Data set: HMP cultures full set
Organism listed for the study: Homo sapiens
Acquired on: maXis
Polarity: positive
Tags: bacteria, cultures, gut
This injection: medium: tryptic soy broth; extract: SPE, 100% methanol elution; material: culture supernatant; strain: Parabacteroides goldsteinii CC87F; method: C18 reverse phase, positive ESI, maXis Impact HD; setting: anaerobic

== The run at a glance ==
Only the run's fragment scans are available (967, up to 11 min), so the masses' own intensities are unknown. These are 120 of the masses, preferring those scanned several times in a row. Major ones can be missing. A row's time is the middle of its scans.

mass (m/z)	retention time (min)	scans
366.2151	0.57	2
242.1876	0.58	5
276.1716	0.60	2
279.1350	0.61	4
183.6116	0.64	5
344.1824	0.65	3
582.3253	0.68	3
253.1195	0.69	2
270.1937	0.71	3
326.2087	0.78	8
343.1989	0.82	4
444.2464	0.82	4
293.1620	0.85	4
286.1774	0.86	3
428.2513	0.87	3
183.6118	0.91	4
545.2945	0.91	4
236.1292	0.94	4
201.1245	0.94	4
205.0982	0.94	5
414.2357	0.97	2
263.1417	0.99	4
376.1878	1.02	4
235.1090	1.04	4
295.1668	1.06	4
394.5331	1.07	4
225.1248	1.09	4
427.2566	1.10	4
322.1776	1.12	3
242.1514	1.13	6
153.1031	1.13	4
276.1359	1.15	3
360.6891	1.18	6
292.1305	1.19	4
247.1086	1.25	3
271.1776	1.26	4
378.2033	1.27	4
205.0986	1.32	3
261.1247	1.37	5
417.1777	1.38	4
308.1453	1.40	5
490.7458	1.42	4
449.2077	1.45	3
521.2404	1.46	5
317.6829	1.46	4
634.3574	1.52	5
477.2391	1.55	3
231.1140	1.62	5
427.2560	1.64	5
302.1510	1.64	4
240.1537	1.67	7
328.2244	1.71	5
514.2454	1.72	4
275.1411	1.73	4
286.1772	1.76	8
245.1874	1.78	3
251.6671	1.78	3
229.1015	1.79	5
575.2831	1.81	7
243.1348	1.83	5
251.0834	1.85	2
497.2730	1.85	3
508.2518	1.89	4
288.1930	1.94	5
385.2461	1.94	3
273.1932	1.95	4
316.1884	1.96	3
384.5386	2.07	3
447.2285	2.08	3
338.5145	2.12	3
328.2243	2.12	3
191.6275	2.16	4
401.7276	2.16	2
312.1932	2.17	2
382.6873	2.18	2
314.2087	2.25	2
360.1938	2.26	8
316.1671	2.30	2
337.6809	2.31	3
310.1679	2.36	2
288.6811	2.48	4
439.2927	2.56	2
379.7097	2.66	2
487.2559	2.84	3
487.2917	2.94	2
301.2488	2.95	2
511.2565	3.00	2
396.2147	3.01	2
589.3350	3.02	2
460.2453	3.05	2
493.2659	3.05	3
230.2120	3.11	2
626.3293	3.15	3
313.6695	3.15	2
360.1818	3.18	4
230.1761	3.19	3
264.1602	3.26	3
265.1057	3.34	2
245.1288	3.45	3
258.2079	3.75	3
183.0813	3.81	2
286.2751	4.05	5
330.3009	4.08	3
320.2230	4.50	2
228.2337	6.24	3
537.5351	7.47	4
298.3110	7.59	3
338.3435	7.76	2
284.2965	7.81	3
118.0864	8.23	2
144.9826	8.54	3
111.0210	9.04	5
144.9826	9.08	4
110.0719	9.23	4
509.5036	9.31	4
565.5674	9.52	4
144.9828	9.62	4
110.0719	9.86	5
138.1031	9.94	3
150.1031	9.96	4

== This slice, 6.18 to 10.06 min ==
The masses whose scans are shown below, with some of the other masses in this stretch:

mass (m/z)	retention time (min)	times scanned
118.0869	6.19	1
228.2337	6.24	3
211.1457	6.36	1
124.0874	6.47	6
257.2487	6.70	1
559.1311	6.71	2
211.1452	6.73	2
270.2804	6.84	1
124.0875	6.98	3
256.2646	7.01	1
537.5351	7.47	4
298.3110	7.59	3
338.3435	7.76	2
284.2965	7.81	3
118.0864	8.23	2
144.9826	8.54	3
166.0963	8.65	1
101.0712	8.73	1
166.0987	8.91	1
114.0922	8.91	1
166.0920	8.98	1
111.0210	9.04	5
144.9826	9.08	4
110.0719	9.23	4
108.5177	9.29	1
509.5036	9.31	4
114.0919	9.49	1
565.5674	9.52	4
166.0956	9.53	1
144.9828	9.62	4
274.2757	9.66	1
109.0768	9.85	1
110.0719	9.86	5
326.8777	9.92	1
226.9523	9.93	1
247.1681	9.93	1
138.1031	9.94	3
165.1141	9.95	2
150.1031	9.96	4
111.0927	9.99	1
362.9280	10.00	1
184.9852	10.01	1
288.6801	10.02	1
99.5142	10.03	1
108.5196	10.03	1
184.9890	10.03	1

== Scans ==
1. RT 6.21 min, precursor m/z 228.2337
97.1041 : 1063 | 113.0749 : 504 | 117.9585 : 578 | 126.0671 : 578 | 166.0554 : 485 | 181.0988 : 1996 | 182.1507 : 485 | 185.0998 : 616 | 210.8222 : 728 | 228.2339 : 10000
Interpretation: Tentative composition C14H30NO+. A better scan would help confirm this.

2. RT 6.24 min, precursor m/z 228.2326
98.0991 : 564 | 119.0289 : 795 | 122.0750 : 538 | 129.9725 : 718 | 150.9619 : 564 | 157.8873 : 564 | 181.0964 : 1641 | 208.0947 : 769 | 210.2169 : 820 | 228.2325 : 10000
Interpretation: The ion is C14H30NO+. A better scan would help confirm this.

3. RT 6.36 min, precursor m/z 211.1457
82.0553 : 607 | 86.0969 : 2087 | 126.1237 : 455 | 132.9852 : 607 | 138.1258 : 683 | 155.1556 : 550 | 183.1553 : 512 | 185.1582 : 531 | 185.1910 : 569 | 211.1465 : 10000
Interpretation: By mass alone: 86.0969 C5H12N+. No formula scored well. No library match.

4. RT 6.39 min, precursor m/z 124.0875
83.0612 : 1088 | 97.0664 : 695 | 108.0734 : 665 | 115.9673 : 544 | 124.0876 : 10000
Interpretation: The ion is C6H10N3+.

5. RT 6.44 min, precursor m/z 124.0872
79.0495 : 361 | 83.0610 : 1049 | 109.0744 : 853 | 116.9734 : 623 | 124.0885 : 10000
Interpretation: The ion is C6H10N3+.

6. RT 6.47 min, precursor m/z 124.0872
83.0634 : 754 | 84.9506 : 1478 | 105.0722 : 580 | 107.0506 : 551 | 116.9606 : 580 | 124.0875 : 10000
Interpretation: Tentative composition C6H10N3+.

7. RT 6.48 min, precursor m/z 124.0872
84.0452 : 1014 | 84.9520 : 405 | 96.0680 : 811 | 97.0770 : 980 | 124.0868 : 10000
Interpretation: Ion C6H10N3+, likely [M+H]+ of C6H9N3; structure open. (p = 0.90).
Structure candidates for C6H9N3 [M+H]+, most likely first:
- 2-(1-cyanoethylamino)propanenitrile, CC(C#N)NC(C)C#N (0.09)
- 3,5-Dimethylpyrazin-2-amine, Cc1cnc(N)c(C)n1 (0.04)
- other (0.87)
Peak formulas, by exact mass:
- m/z 97.0770 C5H9N2+ loss of HCN
- m/z 124.0868 precursor

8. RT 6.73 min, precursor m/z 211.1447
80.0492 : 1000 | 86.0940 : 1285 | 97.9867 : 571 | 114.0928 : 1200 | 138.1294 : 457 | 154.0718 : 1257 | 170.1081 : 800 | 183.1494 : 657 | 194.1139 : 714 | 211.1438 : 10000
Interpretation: The ion is C11H19N2O2+.

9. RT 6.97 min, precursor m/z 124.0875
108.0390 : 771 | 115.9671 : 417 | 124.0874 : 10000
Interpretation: The ion is C6H10N3+. A better scan would help confirm this.

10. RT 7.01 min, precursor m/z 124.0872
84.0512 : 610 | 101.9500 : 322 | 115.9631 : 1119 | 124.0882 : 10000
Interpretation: Ion C6H10N3+, likely [M+H]+ of C6H9N3; structure open.

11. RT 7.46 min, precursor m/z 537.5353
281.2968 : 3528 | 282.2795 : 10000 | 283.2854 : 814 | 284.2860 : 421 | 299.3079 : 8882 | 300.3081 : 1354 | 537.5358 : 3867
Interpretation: [M+H]+ of C34H68N2O2; a weak lead is N-[2-(hexadecanoylamino)ethyl]hexadecanamide, CCCCCCCCCCCCCCCC(=O)NCCNC(=O)CCCCCCCCCCCCCCC or something close to it. (p = 0.65). Class: Fatty Acyls.
Peak formulas, by exact mass:
- m/z 281.2968 C18H37N2+
- m/z 282.2795 C18H36NO+
- m/z 299.3079 C18H39N2O+
- m/z 537.5358 precursor

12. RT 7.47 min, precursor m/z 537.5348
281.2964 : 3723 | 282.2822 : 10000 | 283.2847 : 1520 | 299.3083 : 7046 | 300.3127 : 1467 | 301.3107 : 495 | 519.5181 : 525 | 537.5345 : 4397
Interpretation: The ion is C34H69N2O2+. A better scan would help confirm this.

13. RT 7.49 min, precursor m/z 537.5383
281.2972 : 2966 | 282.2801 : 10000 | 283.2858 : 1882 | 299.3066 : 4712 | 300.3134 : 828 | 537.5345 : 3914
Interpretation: [M+H]+ of C34H68N2O2; a weak lead is N-[2-(hexadecanoylamino)ethyl]hexadecanamide, CCCCCCCCCCCCCCCC(=O)NCCNC(=O)CCCCCCCCCCCCCCC or something close to it. (p = 0.67).
Peak formulas, by exact mass:
- m/z 281.2972 C18H37N2+
- m/z 282.2801 C18H36NO+
- m/z 299.3066 C18H39N2O+
- m/z 537.5345 precursor

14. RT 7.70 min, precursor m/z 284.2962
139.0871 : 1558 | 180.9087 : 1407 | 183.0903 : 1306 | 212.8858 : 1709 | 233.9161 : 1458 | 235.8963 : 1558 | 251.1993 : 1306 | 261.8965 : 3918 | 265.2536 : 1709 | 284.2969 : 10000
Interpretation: Tentative composition C18H38NO+. Some main peaks are unassigned, so the spectrum may be mixed.

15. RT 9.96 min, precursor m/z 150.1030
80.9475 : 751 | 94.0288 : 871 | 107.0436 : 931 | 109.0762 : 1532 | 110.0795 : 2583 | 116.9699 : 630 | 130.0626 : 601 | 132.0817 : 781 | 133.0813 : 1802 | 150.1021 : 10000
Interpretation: The ion is C8H12N3+. A better scan would help confirm this.

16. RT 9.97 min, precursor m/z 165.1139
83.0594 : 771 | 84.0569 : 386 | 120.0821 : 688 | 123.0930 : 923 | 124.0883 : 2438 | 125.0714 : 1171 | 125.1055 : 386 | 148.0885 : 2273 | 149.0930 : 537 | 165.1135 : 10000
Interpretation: The ion is C8H13N4+. A better scan would help confirm this.

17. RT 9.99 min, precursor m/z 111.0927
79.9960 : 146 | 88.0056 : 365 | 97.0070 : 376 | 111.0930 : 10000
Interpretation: Tentative composition C6H11N2+. A better scan would help confirm this.

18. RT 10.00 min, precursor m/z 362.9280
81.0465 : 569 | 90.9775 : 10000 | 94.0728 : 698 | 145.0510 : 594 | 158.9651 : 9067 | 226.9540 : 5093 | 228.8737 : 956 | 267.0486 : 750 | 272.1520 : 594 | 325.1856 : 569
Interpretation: Likely salt cluster ion. (p = 0.80)

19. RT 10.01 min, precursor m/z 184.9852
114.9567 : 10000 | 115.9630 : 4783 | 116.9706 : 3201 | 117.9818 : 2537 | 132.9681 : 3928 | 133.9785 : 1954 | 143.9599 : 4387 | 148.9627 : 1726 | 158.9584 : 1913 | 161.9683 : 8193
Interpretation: Likely inorganic or metal-containing ion. (p = 0.80)

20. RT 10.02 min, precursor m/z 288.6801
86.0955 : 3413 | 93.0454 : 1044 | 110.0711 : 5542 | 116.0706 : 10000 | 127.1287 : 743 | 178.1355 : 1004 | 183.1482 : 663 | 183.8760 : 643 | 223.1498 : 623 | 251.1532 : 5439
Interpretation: No formula scored well. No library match.

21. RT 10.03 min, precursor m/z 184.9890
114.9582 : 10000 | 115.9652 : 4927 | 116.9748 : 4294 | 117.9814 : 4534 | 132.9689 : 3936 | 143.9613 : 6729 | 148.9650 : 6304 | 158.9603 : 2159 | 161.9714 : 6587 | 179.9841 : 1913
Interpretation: Likely inorganic or metal-containing ion. (p = 0.80)

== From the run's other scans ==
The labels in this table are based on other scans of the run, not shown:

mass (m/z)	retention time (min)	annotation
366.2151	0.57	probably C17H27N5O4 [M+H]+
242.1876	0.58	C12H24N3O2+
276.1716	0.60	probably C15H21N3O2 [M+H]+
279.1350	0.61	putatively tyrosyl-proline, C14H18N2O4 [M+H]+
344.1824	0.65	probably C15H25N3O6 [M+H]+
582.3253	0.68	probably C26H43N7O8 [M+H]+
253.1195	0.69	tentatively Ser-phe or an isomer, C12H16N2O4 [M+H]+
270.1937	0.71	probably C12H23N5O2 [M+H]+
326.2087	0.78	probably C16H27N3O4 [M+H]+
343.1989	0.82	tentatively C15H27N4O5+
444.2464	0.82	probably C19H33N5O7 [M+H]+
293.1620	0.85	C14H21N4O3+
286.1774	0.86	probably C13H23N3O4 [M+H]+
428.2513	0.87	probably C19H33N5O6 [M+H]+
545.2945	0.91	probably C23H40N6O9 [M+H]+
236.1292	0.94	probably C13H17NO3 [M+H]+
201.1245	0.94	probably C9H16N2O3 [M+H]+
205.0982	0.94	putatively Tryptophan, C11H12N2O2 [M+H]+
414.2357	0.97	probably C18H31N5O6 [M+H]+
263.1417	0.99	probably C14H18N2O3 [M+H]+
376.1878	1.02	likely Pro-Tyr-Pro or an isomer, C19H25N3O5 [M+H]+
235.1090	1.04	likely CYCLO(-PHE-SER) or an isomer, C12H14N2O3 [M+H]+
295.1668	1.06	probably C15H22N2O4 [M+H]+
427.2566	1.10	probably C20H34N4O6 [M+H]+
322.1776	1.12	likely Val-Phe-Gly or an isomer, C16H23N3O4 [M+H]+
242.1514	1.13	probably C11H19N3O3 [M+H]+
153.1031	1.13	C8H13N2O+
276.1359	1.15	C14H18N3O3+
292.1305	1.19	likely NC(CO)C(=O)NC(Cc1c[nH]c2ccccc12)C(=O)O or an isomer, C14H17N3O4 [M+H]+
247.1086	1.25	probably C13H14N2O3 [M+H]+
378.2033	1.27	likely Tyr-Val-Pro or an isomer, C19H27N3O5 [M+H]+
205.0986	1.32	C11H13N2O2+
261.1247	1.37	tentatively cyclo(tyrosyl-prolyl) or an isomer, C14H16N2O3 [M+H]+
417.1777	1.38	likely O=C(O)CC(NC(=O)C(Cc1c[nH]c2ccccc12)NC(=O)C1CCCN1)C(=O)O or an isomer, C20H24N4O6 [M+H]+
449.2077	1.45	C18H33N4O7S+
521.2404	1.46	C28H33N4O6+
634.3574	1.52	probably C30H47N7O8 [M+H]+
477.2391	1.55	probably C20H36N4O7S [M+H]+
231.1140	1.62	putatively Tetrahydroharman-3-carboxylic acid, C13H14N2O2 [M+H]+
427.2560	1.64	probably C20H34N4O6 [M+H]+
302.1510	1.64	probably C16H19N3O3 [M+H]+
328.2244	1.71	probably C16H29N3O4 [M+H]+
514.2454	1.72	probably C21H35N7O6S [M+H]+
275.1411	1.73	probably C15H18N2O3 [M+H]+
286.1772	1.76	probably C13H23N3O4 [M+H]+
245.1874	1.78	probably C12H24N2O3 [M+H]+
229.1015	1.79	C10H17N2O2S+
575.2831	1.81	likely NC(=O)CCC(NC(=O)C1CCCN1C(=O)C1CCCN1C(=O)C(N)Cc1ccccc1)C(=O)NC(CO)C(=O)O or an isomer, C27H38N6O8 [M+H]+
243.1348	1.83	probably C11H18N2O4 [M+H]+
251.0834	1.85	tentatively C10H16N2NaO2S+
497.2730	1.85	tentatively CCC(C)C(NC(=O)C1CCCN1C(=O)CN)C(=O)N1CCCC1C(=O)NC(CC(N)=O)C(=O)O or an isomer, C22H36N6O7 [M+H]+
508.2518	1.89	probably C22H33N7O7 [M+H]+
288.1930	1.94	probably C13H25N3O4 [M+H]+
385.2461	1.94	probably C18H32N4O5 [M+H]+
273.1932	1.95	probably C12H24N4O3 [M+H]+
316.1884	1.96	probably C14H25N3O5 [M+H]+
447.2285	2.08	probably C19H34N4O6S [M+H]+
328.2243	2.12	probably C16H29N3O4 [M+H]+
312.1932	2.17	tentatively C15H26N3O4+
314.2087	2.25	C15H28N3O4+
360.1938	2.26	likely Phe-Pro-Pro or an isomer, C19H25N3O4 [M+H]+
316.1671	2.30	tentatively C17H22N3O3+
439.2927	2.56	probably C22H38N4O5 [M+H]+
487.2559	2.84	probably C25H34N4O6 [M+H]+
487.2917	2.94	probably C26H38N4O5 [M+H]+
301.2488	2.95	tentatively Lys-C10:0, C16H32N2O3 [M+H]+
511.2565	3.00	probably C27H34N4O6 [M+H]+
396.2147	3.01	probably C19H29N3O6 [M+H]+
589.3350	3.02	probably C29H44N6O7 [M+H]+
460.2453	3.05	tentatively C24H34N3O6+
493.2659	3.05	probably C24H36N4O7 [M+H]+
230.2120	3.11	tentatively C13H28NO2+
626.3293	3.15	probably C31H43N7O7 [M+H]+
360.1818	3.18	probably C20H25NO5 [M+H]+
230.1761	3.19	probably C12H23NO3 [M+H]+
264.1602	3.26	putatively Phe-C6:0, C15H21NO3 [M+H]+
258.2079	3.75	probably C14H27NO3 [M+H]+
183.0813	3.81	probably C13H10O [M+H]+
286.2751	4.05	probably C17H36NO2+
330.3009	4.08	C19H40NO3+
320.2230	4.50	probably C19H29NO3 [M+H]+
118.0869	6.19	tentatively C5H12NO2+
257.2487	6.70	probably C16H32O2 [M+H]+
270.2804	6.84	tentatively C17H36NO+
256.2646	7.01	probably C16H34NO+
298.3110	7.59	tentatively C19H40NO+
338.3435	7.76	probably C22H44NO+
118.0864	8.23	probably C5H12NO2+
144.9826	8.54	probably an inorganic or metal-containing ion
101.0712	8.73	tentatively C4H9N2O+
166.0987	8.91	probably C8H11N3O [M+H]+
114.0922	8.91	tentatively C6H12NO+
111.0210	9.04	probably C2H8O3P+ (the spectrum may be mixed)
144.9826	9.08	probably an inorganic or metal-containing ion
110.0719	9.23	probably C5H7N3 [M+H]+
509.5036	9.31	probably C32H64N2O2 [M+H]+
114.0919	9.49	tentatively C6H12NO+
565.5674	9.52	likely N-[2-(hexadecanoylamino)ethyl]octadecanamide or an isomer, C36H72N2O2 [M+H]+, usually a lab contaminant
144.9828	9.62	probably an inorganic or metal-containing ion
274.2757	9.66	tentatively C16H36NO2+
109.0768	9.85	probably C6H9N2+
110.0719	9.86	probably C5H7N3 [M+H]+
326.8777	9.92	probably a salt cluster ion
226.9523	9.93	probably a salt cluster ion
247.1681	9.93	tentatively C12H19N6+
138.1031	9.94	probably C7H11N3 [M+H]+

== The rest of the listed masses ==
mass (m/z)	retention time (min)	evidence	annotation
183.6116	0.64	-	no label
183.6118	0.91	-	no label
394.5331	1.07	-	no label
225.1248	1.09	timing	probably [M+H-NH3]+ of the molecule that gives 242.1514 (C11H19N3O3)
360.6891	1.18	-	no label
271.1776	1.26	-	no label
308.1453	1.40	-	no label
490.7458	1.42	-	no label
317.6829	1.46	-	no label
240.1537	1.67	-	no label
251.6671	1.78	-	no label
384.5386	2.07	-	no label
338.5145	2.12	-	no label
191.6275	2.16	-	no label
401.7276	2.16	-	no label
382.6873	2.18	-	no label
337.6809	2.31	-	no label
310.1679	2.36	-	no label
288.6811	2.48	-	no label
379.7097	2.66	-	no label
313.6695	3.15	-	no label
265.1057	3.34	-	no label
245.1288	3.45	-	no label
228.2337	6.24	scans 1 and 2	tentatively C14H30NO+
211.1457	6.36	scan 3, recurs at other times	no label (perhaps background, or a peak's tail)
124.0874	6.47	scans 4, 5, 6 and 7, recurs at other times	probably C6H9N3 [M+H]+ (perhaps background, or a peak's tail)
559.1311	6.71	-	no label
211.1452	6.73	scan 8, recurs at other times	probably C11H19N2O2+ (perhaps background, or a peak's tail)
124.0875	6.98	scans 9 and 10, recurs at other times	probably C6H9N3 [M+H]+ (perhaps background, or a peak's tail)
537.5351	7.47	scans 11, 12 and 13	tentatively N-[2-(hexadecanoylamino)ethyl]hexadecanamide or an isomer, C34H68N2O2 [M+H]+, usually a lab contaminant
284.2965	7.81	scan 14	tentatively C18H38NO+ (the spectrum may be mixed)
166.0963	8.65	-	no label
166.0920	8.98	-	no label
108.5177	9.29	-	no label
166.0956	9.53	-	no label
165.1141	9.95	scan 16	probably C8H13N4+
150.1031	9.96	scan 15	probably C8H12N3+
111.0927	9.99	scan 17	tentatively C6H11N2+
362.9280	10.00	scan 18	probably a salt cluster ion
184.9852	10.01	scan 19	probably an inorganic or metal-containing ion
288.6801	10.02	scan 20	no label
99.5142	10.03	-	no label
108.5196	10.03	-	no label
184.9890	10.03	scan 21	probably an inorganic or metal-containing ion

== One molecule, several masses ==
- At 1.13 min, 2 masses probably come from one molecule, C11H19N3O3: 242.1514 [M+H]+ and 225.1248 [M+H-NH3]+.